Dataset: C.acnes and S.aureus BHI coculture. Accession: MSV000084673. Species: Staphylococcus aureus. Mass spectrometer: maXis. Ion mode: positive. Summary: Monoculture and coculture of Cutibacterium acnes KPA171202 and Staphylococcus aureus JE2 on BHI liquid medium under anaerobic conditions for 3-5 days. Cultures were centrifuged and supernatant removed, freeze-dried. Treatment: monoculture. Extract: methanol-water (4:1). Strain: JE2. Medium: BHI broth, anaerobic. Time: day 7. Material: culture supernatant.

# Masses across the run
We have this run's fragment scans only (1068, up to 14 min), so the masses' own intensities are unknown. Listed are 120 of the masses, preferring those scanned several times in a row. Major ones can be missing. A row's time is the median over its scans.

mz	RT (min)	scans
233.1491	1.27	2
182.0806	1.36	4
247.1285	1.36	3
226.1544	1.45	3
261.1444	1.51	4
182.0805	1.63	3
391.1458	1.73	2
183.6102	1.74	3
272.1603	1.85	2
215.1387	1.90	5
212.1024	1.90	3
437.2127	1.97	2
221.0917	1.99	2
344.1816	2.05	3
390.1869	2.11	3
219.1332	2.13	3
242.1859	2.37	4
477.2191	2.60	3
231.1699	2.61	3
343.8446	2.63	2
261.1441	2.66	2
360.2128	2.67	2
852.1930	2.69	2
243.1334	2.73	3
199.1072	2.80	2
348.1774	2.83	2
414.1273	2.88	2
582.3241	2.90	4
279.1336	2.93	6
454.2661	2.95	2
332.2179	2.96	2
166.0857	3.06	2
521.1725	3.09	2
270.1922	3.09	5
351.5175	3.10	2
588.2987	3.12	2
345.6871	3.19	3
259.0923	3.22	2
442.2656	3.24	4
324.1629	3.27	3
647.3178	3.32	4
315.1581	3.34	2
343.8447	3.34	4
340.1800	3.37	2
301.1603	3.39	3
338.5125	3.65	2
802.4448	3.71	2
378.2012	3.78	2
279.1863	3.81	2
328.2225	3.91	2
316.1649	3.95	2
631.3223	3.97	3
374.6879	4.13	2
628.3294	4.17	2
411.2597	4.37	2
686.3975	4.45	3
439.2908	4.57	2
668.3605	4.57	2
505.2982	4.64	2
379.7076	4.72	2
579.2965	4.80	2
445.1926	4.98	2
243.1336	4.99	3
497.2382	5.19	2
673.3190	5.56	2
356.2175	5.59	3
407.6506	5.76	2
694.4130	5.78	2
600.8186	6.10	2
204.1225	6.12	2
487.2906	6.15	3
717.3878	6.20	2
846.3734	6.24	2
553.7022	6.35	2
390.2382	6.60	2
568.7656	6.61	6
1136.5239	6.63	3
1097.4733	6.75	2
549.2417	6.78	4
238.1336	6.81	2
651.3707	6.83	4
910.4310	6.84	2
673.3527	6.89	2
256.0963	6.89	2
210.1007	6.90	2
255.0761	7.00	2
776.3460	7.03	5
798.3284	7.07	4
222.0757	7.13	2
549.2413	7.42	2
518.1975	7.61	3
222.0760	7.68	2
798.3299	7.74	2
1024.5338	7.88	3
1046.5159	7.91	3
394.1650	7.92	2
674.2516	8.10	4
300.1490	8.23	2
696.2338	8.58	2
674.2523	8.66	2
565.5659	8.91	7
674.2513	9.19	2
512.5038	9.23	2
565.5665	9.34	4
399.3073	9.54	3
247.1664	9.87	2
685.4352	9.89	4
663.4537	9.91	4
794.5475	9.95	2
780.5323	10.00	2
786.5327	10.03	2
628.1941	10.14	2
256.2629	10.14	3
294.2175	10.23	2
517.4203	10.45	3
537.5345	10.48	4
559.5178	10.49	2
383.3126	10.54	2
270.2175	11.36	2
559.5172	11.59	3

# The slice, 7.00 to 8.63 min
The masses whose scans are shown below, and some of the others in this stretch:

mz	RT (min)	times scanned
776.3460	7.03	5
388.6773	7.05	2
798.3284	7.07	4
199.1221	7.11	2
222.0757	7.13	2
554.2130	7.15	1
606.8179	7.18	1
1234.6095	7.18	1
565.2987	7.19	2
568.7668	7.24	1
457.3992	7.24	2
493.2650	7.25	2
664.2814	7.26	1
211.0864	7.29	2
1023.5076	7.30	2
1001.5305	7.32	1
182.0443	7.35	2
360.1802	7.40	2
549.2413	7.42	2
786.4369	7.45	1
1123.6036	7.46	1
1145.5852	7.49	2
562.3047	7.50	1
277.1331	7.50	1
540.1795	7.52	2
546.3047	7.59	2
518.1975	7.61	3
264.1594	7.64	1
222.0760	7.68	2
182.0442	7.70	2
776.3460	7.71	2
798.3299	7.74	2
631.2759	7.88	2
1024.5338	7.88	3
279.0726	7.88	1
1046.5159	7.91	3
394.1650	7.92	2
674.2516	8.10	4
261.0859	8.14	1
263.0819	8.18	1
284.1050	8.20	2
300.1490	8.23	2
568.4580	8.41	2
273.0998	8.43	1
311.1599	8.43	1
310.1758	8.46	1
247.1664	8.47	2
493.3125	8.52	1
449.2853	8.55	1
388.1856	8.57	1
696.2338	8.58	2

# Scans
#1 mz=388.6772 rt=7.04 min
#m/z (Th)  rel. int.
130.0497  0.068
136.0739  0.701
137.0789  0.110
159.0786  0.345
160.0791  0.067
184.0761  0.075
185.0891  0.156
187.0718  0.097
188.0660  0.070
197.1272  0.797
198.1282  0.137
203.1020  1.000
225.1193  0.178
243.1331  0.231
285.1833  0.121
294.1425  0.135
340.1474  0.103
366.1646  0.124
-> Fragments with one fitting formula: 130.0497 C5H8NO3+.

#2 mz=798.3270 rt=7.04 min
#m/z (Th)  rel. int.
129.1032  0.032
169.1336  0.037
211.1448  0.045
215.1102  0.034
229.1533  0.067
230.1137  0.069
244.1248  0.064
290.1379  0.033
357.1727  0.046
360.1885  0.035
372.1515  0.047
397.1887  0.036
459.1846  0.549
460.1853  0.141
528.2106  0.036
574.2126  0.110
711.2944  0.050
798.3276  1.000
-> C35H49N7NaO13+; most likely C35H49N7O13 as [M+Na]+. No structure assigned. Another ion of the same compound would help confirm this.
Annotated peaks:
- m/z 798.3276 precursor
- m/z 229.1533 C11H21N2O3+
- m/z 215.1102 C6H16N4NaO3+
- m/z 169.1336 C9H17N2O+

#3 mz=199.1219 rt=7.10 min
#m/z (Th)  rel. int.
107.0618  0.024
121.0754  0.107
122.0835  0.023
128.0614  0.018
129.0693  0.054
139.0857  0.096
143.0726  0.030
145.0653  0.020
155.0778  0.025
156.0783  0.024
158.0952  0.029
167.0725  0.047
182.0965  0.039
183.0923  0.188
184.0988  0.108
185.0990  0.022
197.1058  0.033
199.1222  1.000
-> C13H15N2+; most likely C13H14N2 as [M+H]+. No structure assigned.
Candidates for C13H14N2 [M+H]+, with the chance of each:
- 3-benzyl-2,5-dimethylpyrazine, Cc1cnc(C)c(Cc2ccccc2)n1 15%
- 2-benzyl-3,5-dimethylpyrazine, Cc1cnc(Cc2ccccc2)c(C)n1 7%
- 5-benzyl-2,3-dimethylpyrazine, Cc1ncc(Cc2ccccc2)nc1C 7%
- not listed 71%
Annotated peaks:
- m/z 199.1222 precursor
- m/z 184.0988 C12H12N2+•
- m/z 182.0965 C13H12N+ loss of NH3
- m/z 167.0725 C12H9N+•
- m/z 158.0952 C11H12N+ loss of C2H3N
- m/z 143.0726 C10H9N+•
- m/z 129.0693 C10H9+ loss of C3H6N2
- m/z 122.0835 C7H10N2+•
- m/z 121.0754 C7H9N2+ loss of C6H6

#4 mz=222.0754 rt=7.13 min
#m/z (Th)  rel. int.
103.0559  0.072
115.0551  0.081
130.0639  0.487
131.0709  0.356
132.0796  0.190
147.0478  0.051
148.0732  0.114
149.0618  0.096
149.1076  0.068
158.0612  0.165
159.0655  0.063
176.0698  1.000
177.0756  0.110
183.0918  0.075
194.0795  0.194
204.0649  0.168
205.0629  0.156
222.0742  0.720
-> Tentative composition C11H12NO4+. This spectrum alone may not be enough to confirm it.
Annotated peaks:
- m/z 222.0742 precursor
- m/z 204.0649 C11H10NO3+ loss of H2O
- m/z 194.0795 C10H12NO3+ loss of CO
- m/z 176.0698 C10H10NO2+ loss of CH2O2
- m/z 132.0796 C9H10N+ loss of C2H2O4
- m/z 130.0639 C9H8N+ loss of C2H4O4

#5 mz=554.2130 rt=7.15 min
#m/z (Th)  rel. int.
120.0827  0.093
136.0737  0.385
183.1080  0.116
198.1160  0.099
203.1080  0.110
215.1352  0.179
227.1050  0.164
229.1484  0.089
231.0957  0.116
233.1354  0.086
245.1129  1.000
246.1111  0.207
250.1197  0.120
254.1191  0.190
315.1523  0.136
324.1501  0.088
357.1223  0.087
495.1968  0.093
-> Tentative composition C29H36N3O4S2+.
Candidates for C29H35N3O4S2 [M+H]+, with the chance of each:
- CC(C)(C)OC(=O)CC1CCC(c2ccc(C(=O)Nc3nnc(CS(=O)Cc4ccccc4)s3)cc2)CC1 12%
- not listed 88%
Annotated peaks:
- m/z 357.1223 C22H17N2O3+
- m/z 324.1501 C19H22N3S+
- m/z 315.1523 C18H23N2OS+
- m/z 254.1191 C13H20NO2S+
- m/z 250.1197 C9H20N3O3S+
- m/z 246.1111 C14H16NO3+
- m/z 245.1129 C11H21N2S2+
- m/z 233.1354 C15H21S+
- m/z 120.0827 C5H14NS+

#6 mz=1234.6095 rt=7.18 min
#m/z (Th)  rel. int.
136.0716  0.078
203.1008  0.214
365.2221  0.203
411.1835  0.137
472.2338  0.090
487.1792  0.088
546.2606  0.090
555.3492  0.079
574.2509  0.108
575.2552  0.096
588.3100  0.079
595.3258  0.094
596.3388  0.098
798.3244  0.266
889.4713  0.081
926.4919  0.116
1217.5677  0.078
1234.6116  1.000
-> Tentative composition C62H88N7O19+.
Annotated peaks:
- m/z 1234.6116 precursor
- m/z 365.2221 C23H29N2O2+
- m/z 203.1008 C8H15N2O4+
- m/z 136.0716 C3H10N3O3+

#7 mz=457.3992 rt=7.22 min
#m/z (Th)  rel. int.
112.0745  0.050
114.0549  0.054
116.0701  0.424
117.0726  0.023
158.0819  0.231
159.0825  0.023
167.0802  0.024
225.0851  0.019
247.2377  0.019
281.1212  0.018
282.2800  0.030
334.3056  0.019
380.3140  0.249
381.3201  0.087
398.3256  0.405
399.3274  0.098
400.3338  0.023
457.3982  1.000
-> Ion formula C26H53N2O4+; adduct and structure open. A better scan would help confirm this.
Annotated peaks:
- m/z 457.3982 precursor
- m/z 398.3256 C23H44NO4+ loss of C3H9N
- m/z 380.3140 C23H42NO3+
- m/z 247.2377 C13H31N2O2+
- m/z 167.0802 C8H11N2O2+
- m/z 116.0701 C5H10NO2+
- m/z 114.0549 C5H8NO2+
- m/z 112.0745 C6H10NO+

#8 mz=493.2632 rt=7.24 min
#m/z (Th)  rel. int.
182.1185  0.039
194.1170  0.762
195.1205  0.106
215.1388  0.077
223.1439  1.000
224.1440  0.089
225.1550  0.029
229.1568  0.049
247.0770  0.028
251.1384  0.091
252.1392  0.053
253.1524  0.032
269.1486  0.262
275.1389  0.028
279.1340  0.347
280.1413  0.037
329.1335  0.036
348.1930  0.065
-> C24H37N4O7+; most likely C24H36N4O7 as [M+H]+. No structure assigned.
Annotated peaks:
- m/z 269.1486 C13H21N2O4+
- m/z 251.1384 C13H19N2O3+
- m/z 229.1568 C16H21O+
- m/z 223.1439 C12H19N2O2+
- m/z 215.1388 C10H19N2O3+
- m/z 194.1170 C11H16NO2+

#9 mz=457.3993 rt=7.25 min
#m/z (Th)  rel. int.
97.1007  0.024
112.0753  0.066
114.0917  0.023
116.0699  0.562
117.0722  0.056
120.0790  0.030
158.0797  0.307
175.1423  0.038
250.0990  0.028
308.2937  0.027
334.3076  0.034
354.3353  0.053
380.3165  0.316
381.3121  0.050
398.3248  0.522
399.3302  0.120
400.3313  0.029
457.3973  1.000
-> Ion formula C26H53N2O4+; adduct and structure open. A better scan would help confirm this.
Annotated peaks:
- m/z 457.3973 precursor
- m/z 398.3248 C23H44NO4+ loss of C3H9N
- m/z 354.3353 C22H44NO2+
- m/z 308.2937 C20H38NO+
- m/z 175.1423 C8H19N2O2+
- m/z 158.0797 C7H12NO3+
- m/z 116.0699 C5H10NO2+
- m/z 114.0917 C6H12NO+
- m/z 112.0753 C6H10NO+
- m/z 97.1007 C7H13+

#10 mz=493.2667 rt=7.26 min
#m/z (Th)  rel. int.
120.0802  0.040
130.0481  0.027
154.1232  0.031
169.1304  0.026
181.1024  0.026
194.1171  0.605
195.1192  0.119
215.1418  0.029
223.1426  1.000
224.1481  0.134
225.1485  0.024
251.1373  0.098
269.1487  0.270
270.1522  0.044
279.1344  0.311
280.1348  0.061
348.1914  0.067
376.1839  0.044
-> C24H37N4O7+; most likely C24H36N4O7 as [M+H]+. No structure assigned.
Annotated peaks:
- m/z 376.1839 C19H26N3O5+
- m/z 269.1487 C13H21N2O4+
- m/z 251.1373 C13H19N2O3+
- m/z 223.1426 C12H19N2O2+
- m/z 194.1171 C11H16NO2+
- m/z 120.0802 C8H10N+

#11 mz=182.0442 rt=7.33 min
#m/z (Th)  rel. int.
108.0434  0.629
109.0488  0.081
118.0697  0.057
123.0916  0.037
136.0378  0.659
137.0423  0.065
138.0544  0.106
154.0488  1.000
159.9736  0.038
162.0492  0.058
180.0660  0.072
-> Tentative composition C8H8NO4+. This spectrum alone may not be enough to confirm it.
Annotated peaks:
- m/z 154.0488 C7H8NO3+ loss of CO
- m/z 138.0544 C7H8NO2+ loss of CO2
- m/z 136.0378 C7H6NO2+ loss of CH2O2
- m/z 108.0434 C6H6NO+ loss of C2H2O3

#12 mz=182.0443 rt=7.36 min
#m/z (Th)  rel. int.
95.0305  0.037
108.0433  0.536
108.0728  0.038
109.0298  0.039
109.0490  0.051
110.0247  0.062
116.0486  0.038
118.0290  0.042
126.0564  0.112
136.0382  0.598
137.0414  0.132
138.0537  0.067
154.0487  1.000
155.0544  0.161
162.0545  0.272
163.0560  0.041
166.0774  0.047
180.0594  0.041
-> Tentative composition C8H8NO4+. This spectrum alone may not be enough to confirm it.
Annotated peaks:
- m/z 154.0487 C7H8NO3+ loss of CO
- m/z 138.0537 C7H8NO2+ loss of CO2
- m/z 136.0382 C7H6NO2+ loss of CH2O2
- m/z 118.0290 C7H4NO+ loss of CH2O2 + H2O
- m/z 108.0433 C6H6NO+ loss of C2H2O3

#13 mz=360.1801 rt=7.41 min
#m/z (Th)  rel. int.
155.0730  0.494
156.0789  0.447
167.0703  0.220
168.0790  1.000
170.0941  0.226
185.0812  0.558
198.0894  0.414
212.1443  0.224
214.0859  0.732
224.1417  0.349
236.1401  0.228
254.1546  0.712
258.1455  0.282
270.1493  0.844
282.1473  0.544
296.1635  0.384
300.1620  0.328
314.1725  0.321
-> Ion formula C20H26NO5+; adduct and structure open. A better scan would help confirm this.

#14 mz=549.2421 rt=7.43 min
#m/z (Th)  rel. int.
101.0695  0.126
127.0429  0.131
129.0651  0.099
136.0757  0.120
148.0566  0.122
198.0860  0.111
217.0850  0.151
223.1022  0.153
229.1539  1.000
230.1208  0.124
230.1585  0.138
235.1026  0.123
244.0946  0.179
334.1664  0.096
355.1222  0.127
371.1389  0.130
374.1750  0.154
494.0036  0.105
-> Fragments with one fitting formula: 136.0757 C8H10NO+, 129.0651 C5H9N2O2+.

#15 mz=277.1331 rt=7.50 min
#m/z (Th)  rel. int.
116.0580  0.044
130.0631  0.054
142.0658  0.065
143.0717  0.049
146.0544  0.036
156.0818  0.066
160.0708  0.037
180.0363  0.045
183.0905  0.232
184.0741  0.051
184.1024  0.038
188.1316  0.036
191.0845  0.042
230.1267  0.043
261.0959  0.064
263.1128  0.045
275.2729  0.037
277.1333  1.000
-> Ion formula C18H17N2O+; adduct and structure open.

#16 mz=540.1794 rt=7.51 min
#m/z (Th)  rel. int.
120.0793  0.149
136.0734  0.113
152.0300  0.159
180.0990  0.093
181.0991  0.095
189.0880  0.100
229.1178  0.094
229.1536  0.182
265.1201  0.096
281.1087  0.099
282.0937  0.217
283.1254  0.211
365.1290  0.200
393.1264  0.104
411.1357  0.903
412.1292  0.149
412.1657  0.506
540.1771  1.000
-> Tentative composition C21H31N3NaO12+. Another ion of the same compound would help confirm this.
Annotated peaks:
- m/z 540.1771 precursor
- m/z 412.1657 C16H27N3NaO8+
- m/z 412.1292 C15H23N3NaO9+
- m/z 411.1357 C16H24N2NaO9+
- m/z 365.1290 C15H22N2NaO7+
- m/z 283.1254 C11H20N2NaO5+
- m/z 282.0937 C11H17NNaO6+
- m/z 281.1087 C11H18N2NaO5+
- m/z 229.1536 C11H21N2O3+
- m/z 189.0880 C10H14NaO2+
- m/z 180.0990 C8H15NNaO2+
- m/z 136.0734 C6H11NNaO+
- m/z 120.0793 C8H10N+

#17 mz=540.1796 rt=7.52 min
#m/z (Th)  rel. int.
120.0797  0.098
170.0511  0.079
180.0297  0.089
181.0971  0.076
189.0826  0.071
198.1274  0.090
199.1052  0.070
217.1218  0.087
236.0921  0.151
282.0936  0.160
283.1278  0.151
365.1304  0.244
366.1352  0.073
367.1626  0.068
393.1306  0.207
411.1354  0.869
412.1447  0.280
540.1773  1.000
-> Tentative composition C21H31N3NaO12+. Another ion of the same compound would help confirm this.
Annotated peaks:
- m/z 540.1773 precursor
- m/z 411.1354 C16H24N2NaO9+
- m/z 367.1626 C19H24N2NaO4+
- m/z 365.1304 C15H22N2NaO7+
- m/z 283.1278 C13H19N2O5+
- m/z 282.0936 C11H17NNaO6+
- m/z 217.1218 C14H17O2+
- m/z 199.1052 C7H16N2NaO3+
- m/z 198.1274 C14H16N+
- m/z 120.0797 C8H10N+

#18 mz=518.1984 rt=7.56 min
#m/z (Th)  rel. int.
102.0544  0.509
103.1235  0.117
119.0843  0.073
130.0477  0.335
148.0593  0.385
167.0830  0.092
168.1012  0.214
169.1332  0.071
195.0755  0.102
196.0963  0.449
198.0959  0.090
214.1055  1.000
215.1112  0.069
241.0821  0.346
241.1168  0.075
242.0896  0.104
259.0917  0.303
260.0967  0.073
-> Tentative composition C21H32N3O12+.
Candidates for C21H31N3O12 [M+H]+, with the chance of each:
- CCC(C)C(NC(=O)C(=O)CCC(=O)O)C(=O)NC(CCC(=O)O)C(=O)NC(CCC(=O)O)C(=O)O (in silico) 5%
- CC(C)CC(NC(=O)C(=O)CCC(=O)O)C(=O)NC(CCC(=O)O)C(=O)NC(CCC(=O)O)C(=O)O (in silico) 5%
- not listed 90%
Annotated peaks:
- m/z 259.0917 C10H15N2O6+
- m/z 242.0896 C10H14N2O5+•
- m/z 241.1168 C11H17N2O4+
- m/z 214.1055 C10H16NO4+
- m/z 198.0959 C6H16NO6+
- m/z 196.0963 C10H14NO3+
- m/z 195.0755 C9H11N2O3+
- m/z 169.1332 C9H17N2O+
- m/z 168.1012 C9H14NO2+
- m/z 148.0593 C5H10NO4+
- m/z 119.0843 C9H11+
- m/z 103.1235 C5H15N2+
- m/z 102.0544 C4H8NO2+

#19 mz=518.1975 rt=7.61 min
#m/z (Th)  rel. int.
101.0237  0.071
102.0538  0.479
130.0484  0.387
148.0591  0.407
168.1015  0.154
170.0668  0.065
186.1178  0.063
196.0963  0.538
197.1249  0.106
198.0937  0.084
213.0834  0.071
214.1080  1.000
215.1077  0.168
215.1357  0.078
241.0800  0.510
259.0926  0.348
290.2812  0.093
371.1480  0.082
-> Tentative composition C21H32N3O12+.
Candidates for C21H31N3O12 [M+H]+, with the chance of each:
- CCC(C)C(NC(=O)C(=O)CCC(=O)O)C(=O)NC(CCC(=O)O)C(=O)NC(CCC(=O)O)C(=O)O (in silico) 5%
- CC(C)CC(NC(=O)C(=O)CCC(=O)O)C(=O)NC(CCC(=O)O)C(=O)NC(CCC(=O)O)C(=O)O (in silico) 5%
- not listed 90%
Annotated peaks:
- m/z 241.0800 C10H13N2O5+
- m/z 196.0963 C10H14NO3+
- m/z 168.1015 C9H14NO2+
- m/z 148.0591 C5H10NO4+
- m/z 130.0484 C5H8NO3+
- m/z 102.0538 C4H8NO2+
- m/z 101.0237 C4H5O3+

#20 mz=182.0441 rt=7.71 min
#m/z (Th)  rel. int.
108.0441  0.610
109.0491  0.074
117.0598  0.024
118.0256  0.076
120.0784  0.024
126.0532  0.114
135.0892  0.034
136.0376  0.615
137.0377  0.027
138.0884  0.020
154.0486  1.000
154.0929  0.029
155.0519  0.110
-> Tentative composition C8H8NO4+. This spectrum alone may not be enough to confirm it.
Annotated peaks:
- m/z 154.0486 C7H8NO3+ loss of CO
- m/z 108.0441 C6H6NO+ loss of C2H2O3

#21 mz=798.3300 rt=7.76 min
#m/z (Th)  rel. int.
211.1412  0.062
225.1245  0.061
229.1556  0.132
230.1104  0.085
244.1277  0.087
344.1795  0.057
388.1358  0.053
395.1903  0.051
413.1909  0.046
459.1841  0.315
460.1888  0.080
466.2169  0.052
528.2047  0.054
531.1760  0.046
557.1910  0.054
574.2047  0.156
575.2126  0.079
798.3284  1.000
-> Tentative composition C35H49N7NaO13+. Another ion of the same compound would help confirm this.
Annotated peaks:
- m/z 798.3284 precursor
- m/z 229.1556 C14H22NaO+
- m/z 225.1245 C14H18NaO+
- m/z 211.1412 C9H20N2NaO2+

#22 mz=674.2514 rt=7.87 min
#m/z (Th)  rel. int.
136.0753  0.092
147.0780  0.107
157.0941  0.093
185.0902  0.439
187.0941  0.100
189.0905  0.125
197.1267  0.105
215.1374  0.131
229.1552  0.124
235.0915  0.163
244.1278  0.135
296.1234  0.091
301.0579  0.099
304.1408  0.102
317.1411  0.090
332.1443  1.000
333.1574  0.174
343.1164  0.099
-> Fragments with one fitting formula: 136.0753 C8H10NO+.

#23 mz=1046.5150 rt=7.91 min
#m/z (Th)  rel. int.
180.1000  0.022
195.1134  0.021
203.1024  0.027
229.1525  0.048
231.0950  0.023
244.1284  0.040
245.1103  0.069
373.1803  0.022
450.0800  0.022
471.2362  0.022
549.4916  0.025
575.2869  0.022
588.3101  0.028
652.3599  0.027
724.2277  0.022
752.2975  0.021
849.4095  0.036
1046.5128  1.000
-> No confident match or formula.

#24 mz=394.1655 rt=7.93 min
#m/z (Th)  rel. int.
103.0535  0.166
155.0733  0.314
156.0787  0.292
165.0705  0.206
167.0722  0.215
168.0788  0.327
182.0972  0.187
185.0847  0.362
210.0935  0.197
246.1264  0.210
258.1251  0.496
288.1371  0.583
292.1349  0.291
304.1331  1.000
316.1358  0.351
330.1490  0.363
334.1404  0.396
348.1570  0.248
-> Losses from the precursor: CH2O2 + H2O to 330.1490. Fragments with one fitting formula: 103.0535 C8H7+.

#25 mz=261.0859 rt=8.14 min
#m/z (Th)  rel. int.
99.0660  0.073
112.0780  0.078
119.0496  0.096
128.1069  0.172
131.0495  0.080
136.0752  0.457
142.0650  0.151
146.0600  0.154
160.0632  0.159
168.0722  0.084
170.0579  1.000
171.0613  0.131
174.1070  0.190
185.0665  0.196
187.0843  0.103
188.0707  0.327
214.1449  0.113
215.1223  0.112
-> Tentative composition C13H13N2O4+. A better scan would help confirm this.

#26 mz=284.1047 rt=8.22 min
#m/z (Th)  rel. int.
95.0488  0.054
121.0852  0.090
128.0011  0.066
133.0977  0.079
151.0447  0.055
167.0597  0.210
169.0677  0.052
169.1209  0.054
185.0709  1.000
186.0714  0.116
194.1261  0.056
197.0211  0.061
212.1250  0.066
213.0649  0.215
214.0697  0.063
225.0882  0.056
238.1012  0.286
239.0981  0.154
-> Fragments with one fitting formula: 95.0488 C6H7O+. Tentative formulas, best first: C13H19NO4P+, score 0.13.

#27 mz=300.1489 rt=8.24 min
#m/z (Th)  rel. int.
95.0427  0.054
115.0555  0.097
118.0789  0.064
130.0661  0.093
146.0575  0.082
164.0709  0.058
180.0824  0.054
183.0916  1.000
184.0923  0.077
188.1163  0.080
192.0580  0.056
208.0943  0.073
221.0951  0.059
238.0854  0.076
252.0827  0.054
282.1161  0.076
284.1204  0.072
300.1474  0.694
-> Tentative composition C20H18N3+.
Annotated peaks:
- m/z 300.1474 precursor
- m/z 183.0916 C12H11N2+

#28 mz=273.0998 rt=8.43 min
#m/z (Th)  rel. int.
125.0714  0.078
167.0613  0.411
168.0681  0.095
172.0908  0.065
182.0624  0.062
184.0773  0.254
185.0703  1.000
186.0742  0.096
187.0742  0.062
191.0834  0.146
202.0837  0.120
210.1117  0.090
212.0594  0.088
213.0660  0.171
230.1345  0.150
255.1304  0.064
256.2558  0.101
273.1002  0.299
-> Tentative formulas, best first: C11H18N2O4P+, score 0.13.

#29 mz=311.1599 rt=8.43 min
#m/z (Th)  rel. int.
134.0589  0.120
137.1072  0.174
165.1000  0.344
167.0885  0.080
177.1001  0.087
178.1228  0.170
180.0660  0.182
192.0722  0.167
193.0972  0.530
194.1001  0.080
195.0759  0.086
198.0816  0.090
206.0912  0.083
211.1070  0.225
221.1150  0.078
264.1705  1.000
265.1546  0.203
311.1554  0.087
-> Losses from the precursor: CH2O2 to 265.1546. Fragments with one fitting formula: 137.1072 C8H13N2+.

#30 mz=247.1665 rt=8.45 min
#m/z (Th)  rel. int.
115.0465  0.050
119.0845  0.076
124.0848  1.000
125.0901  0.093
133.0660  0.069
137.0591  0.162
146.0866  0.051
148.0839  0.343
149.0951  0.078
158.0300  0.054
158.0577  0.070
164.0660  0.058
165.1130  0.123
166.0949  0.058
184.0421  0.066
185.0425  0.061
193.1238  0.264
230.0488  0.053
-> Ion formula C12H19N6+; adduct and structure open. A better scan would help confirm this. Much of the strong signal is not assigned to this ion.

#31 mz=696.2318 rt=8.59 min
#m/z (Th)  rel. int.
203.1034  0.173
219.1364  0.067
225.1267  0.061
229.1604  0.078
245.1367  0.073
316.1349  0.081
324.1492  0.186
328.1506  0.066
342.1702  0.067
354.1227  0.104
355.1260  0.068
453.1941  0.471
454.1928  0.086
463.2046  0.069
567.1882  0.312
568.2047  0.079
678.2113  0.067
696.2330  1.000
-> Losses from the precursor: C5H7NO3 to 567.1882.

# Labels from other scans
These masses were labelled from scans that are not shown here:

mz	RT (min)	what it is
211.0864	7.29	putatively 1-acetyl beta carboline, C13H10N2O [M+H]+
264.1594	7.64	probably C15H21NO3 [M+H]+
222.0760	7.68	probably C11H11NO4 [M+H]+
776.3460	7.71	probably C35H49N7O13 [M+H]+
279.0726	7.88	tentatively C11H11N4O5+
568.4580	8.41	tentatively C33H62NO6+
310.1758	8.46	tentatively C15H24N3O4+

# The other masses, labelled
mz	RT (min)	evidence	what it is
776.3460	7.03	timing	probably [M+H]+ of the molecule that gives 798.3284 (C35H49N7O13)
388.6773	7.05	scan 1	no label
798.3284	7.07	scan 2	probably C35H49N7O13 [M+Na]+
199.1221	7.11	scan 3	probably C13H14N2 [M+H]+
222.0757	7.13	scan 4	tentatively C11H12NO4+
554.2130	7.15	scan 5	tentatively C29H36N3O4S2+
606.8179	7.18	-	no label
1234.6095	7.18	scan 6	tentatively C62H88N7O19+
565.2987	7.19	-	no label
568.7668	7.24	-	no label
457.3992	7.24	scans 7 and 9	probably C26H53N2O4+
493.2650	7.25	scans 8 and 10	probably C24H36N4O7 [M+H]+
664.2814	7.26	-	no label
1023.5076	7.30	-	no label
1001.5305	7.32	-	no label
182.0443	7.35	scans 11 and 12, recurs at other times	tentatively C8H8NO4+ (perhaps background, or a peak's tail)
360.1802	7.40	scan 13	probably C20H26NO5+
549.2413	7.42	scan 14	no label
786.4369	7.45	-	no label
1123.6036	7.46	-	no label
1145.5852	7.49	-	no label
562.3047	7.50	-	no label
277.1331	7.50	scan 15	probably C18H17N2O+
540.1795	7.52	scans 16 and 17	tentatively C21H31N3NaO12+
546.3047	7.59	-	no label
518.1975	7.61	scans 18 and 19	tentatively C21H32N3O12+
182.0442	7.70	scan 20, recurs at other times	tentatively C8H8NO4+ (perhaps background, or a peak's tail)
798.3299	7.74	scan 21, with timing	probably [M+Na]+ of the molecule that gives 776.3460 (C35H49N7O13)
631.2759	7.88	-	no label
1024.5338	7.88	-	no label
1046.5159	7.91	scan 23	no label
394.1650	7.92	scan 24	no label
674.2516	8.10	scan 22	no label
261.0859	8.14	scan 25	tentatively C13H13N2O4+
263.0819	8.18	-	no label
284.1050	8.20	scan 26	no label
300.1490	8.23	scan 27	tentatively C20H18N3+
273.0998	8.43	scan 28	no label
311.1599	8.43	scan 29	no label
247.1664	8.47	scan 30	probably C12H19N6+ (the spectrum may be mixed)
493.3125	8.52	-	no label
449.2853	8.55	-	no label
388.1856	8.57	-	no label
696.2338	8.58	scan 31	no label

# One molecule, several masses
- At 7.07 min, 2 masses probably come from one molecule, C35H49N7O13: 798.3284 [M+Na]+ and 776.3460 [M+H]+.
- At 7.71 min, 2 masses probably come from one molecule, C35H49N7O13: 776.3460 [M+H]+ and 798.3299 [M+Na]+.